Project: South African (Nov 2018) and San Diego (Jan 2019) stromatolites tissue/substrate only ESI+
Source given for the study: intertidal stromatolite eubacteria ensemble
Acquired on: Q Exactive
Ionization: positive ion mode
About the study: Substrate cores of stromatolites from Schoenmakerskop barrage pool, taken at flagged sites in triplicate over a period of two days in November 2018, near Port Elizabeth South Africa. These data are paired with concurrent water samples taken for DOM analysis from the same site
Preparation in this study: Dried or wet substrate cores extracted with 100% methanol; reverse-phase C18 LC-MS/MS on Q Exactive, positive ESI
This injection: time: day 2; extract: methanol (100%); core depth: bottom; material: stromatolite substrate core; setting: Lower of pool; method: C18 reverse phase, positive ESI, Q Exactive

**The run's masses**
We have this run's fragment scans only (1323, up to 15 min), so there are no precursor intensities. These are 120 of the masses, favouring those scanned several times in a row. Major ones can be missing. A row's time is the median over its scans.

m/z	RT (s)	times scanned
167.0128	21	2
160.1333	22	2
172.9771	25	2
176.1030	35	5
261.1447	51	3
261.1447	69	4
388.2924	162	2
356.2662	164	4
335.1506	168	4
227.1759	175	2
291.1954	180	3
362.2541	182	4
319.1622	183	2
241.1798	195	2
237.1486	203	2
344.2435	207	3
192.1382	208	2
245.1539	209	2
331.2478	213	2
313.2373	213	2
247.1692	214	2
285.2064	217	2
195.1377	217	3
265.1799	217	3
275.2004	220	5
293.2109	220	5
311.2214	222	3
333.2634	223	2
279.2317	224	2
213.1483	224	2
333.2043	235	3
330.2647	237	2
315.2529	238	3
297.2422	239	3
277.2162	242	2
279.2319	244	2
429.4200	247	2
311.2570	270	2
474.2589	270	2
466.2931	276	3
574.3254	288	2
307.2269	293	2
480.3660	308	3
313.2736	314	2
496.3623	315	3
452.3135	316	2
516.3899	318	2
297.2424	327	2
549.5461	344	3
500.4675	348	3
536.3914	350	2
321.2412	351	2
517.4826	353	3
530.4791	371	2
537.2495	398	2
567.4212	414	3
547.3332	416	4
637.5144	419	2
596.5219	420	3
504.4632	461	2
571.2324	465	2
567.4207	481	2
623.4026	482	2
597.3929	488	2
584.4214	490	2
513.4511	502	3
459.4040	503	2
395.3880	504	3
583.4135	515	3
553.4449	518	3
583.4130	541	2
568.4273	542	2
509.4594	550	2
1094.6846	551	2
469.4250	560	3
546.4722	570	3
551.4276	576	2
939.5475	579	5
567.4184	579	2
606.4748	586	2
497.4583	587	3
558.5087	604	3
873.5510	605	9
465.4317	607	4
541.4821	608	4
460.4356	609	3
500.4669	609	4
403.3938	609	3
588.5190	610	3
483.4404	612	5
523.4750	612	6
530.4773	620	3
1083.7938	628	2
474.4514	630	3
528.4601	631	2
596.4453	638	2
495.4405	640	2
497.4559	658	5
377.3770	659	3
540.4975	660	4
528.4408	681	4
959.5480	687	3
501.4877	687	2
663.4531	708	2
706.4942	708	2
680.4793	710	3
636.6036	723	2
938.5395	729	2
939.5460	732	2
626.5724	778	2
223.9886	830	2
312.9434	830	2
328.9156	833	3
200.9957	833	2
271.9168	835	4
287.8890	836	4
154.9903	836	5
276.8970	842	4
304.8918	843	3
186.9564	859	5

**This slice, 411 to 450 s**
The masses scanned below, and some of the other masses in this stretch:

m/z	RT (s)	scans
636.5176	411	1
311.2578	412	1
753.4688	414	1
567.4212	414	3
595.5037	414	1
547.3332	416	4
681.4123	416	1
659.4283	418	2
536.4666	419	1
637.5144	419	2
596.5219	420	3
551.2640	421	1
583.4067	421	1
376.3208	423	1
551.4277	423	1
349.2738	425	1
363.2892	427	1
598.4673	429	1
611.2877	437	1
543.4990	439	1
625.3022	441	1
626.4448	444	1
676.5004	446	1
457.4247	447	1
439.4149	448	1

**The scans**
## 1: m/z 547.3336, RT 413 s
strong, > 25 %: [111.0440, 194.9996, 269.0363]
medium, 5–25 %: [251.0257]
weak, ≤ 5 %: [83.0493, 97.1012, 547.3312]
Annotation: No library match. Formula candidates: C35H48O3P+ 0.29. Small ions: 111.0440 C6H7O2+.

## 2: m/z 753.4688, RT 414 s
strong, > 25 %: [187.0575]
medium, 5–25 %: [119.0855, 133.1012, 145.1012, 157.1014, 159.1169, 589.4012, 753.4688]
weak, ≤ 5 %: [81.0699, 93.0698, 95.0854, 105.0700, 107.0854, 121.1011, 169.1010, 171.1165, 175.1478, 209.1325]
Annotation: Assigned ions: 589.4012 C40H54NaO2+, 187.0575 C6H12NaO5+, 145.1012 C11H13+, 119.0855 C9H11+. Likely formula C46H66O7 ([M+Na]+, ion C46H66NaO7+). Class: Prenol lipids.
Structure candidates for C46H66O7 [M+Na]+, most likely first:
  Myxoxanthophyll, CC(C=CC=C(C)C=CC=C(C)C=CC(OC1OC(C)C(O)C(O)C1O)C(C)(C)O)=CC=CC=C(C)C=CC=C(C)C=CC1=C(C)CC(O)CC1(C)C: 16%
  none of these: 84%

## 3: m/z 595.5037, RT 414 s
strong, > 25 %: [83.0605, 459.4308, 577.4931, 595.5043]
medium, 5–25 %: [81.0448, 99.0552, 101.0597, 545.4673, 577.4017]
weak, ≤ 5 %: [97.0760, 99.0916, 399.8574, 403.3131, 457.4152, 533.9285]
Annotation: Peaks explained: 577.4931 C35H65N2O4+, 459.4308 C30H55N2O+, 83.0605 C4H7N2+. Tentative composition C35H67N2O5+.

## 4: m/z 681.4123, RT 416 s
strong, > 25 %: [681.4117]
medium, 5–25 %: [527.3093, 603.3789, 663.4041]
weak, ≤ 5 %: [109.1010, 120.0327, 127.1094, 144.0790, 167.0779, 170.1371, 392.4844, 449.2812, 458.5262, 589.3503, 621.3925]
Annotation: The ion is C42H58NaO6+. Class: Prenol lipids. This scan alone may not settle the call.

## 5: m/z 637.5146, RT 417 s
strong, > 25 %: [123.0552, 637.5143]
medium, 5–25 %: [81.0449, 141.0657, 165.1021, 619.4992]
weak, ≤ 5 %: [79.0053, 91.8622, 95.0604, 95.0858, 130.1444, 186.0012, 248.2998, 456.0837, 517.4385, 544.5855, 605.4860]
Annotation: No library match. Formula: undetermined. Small ions: 165.1021 C9H13N2O+, 141.0657 C6H9N2O2+, 123.0552 C6H7N2O+, 95.0604 C5H7N2+, 81.0449 C4H5N2+.

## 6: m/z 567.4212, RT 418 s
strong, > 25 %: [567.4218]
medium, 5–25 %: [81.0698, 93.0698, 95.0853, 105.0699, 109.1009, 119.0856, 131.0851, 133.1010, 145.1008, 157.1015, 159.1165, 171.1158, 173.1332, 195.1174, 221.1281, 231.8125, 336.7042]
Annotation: Fragments: 159.1165 C12H15+, 145.1008 C11H13+, 119.0856 C9H11+. Tentative composition C40H55O2+. Class: Prenol lipids.

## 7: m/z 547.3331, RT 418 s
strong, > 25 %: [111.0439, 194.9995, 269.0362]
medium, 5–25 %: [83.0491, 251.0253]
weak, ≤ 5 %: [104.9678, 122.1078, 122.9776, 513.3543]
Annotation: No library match. Formula candidates: C27H52N2O5PS+ 0.48; C35H48O3P+ 0.46. Small ions: 111.0439 C6H7O2+, 83.0491 C5H7O+.

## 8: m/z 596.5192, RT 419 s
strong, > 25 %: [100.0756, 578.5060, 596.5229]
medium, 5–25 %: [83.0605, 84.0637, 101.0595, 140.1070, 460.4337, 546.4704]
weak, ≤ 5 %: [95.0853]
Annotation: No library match. Formula: undetermined. Small ions: 140.1070 C8H14NO+, 101.0595 C5H9O2+, 100.0756 C5H10NO+, 95.0853 C7H11+, 83.0605 C4H7N2+.

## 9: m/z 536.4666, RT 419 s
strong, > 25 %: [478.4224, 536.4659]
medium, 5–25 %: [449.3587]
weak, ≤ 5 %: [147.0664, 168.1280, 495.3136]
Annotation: Tentative composition C31H63NNaO4+. Another ion of the same compound would help confirm this.

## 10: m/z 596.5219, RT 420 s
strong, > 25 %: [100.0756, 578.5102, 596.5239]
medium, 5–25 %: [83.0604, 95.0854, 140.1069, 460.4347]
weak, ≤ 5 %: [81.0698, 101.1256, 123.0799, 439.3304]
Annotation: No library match. Formula candidates: C34H71NNaO5+ 0.10. Losses from the precursor: H2O to 578.5102. Small ions: 140.1069 C8H14NO+, 100.0756 C5H10NO+, 95.0854 C7H11+, 83.0604 C4H7N2+.

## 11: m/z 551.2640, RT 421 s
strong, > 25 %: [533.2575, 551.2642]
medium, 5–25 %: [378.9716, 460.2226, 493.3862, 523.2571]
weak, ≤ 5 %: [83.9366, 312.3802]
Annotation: Tentative composition C33H35N4O4+. This scan alone may not settle the call.

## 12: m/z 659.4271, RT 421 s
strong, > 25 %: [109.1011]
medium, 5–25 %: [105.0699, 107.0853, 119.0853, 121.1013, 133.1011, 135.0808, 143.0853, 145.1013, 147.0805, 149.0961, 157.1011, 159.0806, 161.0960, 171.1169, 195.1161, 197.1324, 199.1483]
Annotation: Likely Fucoxanthin, CC(=O)OC1CC(C)(C)C(=C=CC(C)=CC=CC(C)=CC=CC=C(C)C=CC=C(C)C(=O)CC23OC2(C)CC(O)CC3(C)C)C(C)(O)C1 (C42H58O6, [M+H]+). Class: Prenol lipids.
Structure candidates for C42H58O6 [M+H]+, most likely first:
  Fucoxanthin, CC(=O)OC1CC(C)(C)C(=C=CC(C)=CC=CC(C)=CC=CC=C(C)C=CC=C(C)C(=O)CC23OC2(C)CC(O)CC3(C)C)C(C)(O)C1: 88%
  none of these: 12%

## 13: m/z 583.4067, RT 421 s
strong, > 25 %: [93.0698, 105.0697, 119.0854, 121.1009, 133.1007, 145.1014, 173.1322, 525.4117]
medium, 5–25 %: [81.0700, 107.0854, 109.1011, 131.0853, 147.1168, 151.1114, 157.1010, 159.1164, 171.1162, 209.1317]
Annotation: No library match. Formula candidates: C30H55N4O7+ 0.67. Top candidate: [M+H]+ of C30H54N4O7. Small ions: 173.1322 C13H17+, 145.1014 C11H13+, 119.0854 C9H11+, 105.0697 C8H9+, 93.0698 C7H9+.

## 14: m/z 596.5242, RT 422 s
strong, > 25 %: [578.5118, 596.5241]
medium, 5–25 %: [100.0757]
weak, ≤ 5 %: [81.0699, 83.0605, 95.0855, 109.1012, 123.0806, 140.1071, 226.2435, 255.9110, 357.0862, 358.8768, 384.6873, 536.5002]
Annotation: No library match. Formula: undetermined. Small ions: 140.1071 C8H14NO+, 123.0806 C8H11O+, 109.1012 C8H13+, 100.0757 C5H10NO+, 83.0605 C4H7N2+.

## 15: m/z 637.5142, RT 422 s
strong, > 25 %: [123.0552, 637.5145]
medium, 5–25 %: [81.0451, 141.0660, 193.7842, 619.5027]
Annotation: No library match. Formula candidates: C37H69N2O6+ 0.72. Top candidate: [M+H]+ of C37H68N2O6. Assuming C37H69N2O6+: fragment formulas: 141.0660 C6H9N2O2+, 123.0552 C6H7N2O+. Losses from the precursor: H2O to 619.5027.

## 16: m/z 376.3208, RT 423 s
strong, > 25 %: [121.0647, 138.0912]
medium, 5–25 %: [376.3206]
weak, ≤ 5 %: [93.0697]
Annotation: Likely N-[2-(4-hydroxyphenyl)ethyl]hexadecanamide, CCCCCCCCCCCCCCCC(=O)NCCc1ccc(O)cc1 or a close isomer (C24H41NO2, [M+H]+). Class: Phenols.
Structure candidates for C24H41NO2 [M+H]+, most likely first:
  N-[2-(4-hydroxyphenyl)ethyl]hexadecanamide, CCCCCCCCCCCCCCCC(=O)NCCc1ccc(O)cc1: 49%
  none of these: 51%

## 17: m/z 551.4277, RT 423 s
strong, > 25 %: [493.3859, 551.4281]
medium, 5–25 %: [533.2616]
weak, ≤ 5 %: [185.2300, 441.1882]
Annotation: Tentative composition C31H60NaO6+.

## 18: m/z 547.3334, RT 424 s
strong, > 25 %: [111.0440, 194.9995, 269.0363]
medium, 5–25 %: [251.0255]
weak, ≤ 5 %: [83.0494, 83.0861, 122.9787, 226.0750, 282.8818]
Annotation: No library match. Formula candidates: C35H48O3P+ 0.81; C36H48ClO2+ 0.19. Top candidate: [M+H]+ of C35H47O3P. Small ions: 111.0440 C6H7O2+.

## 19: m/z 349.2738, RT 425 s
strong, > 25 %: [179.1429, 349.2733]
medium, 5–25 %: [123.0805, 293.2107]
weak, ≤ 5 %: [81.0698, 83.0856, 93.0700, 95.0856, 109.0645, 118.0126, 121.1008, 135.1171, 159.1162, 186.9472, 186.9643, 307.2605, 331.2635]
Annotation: Fragments: 331.2635 C22H35O2+, 293.2107 C18H29O3+, 179.1429 C12H19O+, 123.0805 C8H11O+, 109.0645 C7H9O+, 95.0856 C7H11+. The ion is C22H37O3+.

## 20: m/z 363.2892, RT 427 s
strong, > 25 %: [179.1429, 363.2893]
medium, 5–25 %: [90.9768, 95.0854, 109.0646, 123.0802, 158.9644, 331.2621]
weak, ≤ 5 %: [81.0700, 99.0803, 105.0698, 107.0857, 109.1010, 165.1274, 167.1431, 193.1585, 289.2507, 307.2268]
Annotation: [M+H]+ of C23H38O3; a weak lead is methyl 11-(3,4-dimethyl-5-pentylfuran-2-yl)undec-10-enoate, CCCCCc1oc(C=CCCCCCCCCC(=O)OC)c(C)c1C or something close to it. Class: Fatty Acyls.

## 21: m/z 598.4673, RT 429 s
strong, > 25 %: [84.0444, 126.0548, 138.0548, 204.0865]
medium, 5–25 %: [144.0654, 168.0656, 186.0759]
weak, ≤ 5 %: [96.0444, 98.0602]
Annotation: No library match. Formula: undetermined. Small ions: 168.0656 C8H10NO3+, 144.0654 C6H10NO3+, 138.0548 C7H8NO2+, 126.0548 C6H8NO2+, 84.0444 C4H6NO+. Often a marker: 84.0444 (glutamate or glutamine fragment); isomers are possible.

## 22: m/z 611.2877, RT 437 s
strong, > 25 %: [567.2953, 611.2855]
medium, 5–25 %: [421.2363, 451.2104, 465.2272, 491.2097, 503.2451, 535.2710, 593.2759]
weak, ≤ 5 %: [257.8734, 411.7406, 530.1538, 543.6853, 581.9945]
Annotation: Fragments: 567.2953 C34H39N4O4+, 503.2451 C32H31N4O2+. Likely formula C35H38N4O6 ([M+H]+, ion C35H39N4O6+). Class: Tetrapyrroles and derivatives.
Structure candidates for C35H38N4O6 [M+H]+, most likely first:
  CCC1c2cc3[nH]c4c(c3C)C(=O)C(C(=O)O)c4c3nc(cc4[nH]c(cc(n2)C1C)c(C(C)=O)c4C)C(C)C3CCC(=O)OC: 19%
  CCC1c2cc3[nH]c4c(c3C)C(=O)C(C(=O)OC)c4c3nc(cc4[nH]c(cc(n2)C1C)c(C(C)=O)c4C)C(C)C3CCC(=O)O: 4%
  none of these: 77%

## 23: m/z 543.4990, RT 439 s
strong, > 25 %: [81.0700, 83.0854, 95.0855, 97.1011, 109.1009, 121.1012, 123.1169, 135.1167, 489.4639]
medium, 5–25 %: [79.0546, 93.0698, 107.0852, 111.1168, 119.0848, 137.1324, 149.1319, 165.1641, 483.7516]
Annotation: Likely formula C33H66O5 ([M+H]+, ion C33H67O5+).
Structure candidates for C33H66O5 [M+H]+, most likely first:
  2-[2,2,3,3-tetrakis(2-hydroxyethyl)cyclotricosyl]ethanol, OCCC1CCCCCCCCCCCCCCCCCCCCC(CCO)(CCO)C1(CCO)CCO: 20%
  cyclotritriacontane-1,1,2,2,3-pentol, OC1CCCCCCCCCCCCCCCCCCCCCCCCCCCCCCC(O)(O)C1(O)O: 10%
  [2,2,3,3-tetrakis(hydroxymethyl)cyclooctacosyl]methanol, OCC1CCCCCCCCCCCCCCCCCCCCCCCCCC(CO)(CO)C1(CO)CO: 7%
  none of these: 63%

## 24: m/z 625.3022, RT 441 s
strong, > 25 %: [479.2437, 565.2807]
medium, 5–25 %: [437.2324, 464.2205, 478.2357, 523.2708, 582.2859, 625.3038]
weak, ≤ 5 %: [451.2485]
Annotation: Peaks explained: 565.2807 C34H37N4O4+, 523.2708 C32H35N4O3+. Likely formula C36H40N4O6 ([M+H]+, ion C36H41N4O6+).

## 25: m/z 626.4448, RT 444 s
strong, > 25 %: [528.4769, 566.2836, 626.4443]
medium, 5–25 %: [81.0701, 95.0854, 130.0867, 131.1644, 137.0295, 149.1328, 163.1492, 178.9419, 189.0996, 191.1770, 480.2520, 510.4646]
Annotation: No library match. Formula: undetermined. Small ions: 149.1328 C11H17+, 130.0867 C6H12NO2+, 95.0854 C7H11+, 81.0701 C6H9+.

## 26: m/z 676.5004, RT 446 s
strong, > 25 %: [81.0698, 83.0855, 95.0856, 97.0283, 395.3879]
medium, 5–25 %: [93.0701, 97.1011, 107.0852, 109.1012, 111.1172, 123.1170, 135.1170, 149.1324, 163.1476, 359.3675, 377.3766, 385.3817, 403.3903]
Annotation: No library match. Formula: undetermined. Small ions: 97.1011 C7H13+, 97.0283 C5H5O2+, 95.0856 C7H11+, 83.0855 C6H11+, 81.0698 C6H9+.

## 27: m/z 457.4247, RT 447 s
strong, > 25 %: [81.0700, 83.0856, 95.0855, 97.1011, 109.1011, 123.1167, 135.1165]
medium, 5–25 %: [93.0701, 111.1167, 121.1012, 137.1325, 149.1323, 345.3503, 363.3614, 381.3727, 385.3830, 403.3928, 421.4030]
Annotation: Likely formula C28H56O4 ([M+H]+, ion C28H57O4+).
Structure candidates for C28H56O4 [M+H]+, most likely first:
  2-[1,2,2-tris(2-hydroxyethyl)cycloicosyl]ethanol, OCCC1(CCO)CCCCCCCCCCCCCCCCCCC1(CCO)CCO: 17%
  [1,2,2-tris(hydroxymethyl)cyclotetracosyl]methanol, OCC1(CO)CCCCCCCCCCCCCCCCCCCCCCC1(CO)CO: 4%
  none of these: 79%

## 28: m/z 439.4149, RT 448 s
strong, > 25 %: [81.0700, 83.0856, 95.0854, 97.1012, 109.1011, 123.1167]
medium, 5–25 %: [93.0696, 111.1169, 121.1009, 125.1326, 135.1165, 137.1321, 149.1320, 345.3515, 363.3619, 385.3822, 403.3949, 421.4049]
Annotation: Comes out with scan 27, and together they fit one molecule, C28H56O4, as [M+H]+ there and [M+H-H2O]+ here. That would make the ion C28H55O3+.

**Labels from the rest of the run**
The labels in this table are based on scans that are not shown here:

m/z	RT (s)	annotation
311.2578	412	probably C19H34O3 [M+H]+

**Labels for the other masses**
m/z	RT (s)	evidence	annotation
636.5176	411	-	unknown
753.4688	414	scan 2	probably C46H66O7 [M+Na]+
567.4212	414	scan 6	tentatively C40H55O2+
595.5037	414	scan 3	tentatively C35H67N2O5+
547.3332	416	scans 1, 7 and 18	unknown
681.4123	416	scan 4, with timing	probably [M+Na]+ of the molecule that gives 659.4283 (likely Fucoxanthin)
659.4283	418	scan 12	likely Fucoxanthin, C42H58O6 [M+H]+
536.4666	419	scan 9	tentatively C31H63NNaO4+
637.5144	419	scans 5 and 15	unknown
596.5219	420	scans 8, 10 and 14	unknown
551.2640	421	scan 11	tentatively C33H35N4O4+
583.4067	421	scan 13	unknown
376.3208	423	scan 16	likely N-[2-(4-hydroxyphenyl)ethyl]hexadecanamide or an isomer, C24H41NO2 [M+H]+
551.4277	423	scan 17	tentatively C31H60NaO6+
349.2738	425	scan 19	C22H37O3+
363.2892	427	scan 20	tentatively methyl 11-(3,4-dimethyl-5-pentylfuran-2-yl)undec-10-enoate or an isomer, C23H38O3 [M+H]+
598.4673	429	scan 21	unknown
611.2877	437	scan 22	probably C35H38N4O6 [M+H]+
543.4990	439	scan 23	probably C33H66O5 [M+H]+
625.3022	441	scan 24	probably C36H40N4O6 [M+H]+
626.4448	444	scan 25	unknown
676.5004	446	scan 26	unknown
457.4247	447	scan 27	probably C28H56O4 [M+H]+
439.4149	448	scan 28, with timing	probably [M+H-H2O]+ of the molecule that gives 457.4247 (C28H56O4)

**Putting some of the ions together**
- At 418 s, 2 masses probably come from one molecule, likely Fucoxanthin (C42H58O6): 659.4283 [M+H]+ and 681.4123 [M+Na]+.
- At 447 s, 2 masses probably come from one molecule, C28H56O4: 457.4247 [M+H]+ and 439.4149 [M+H-H2O]+.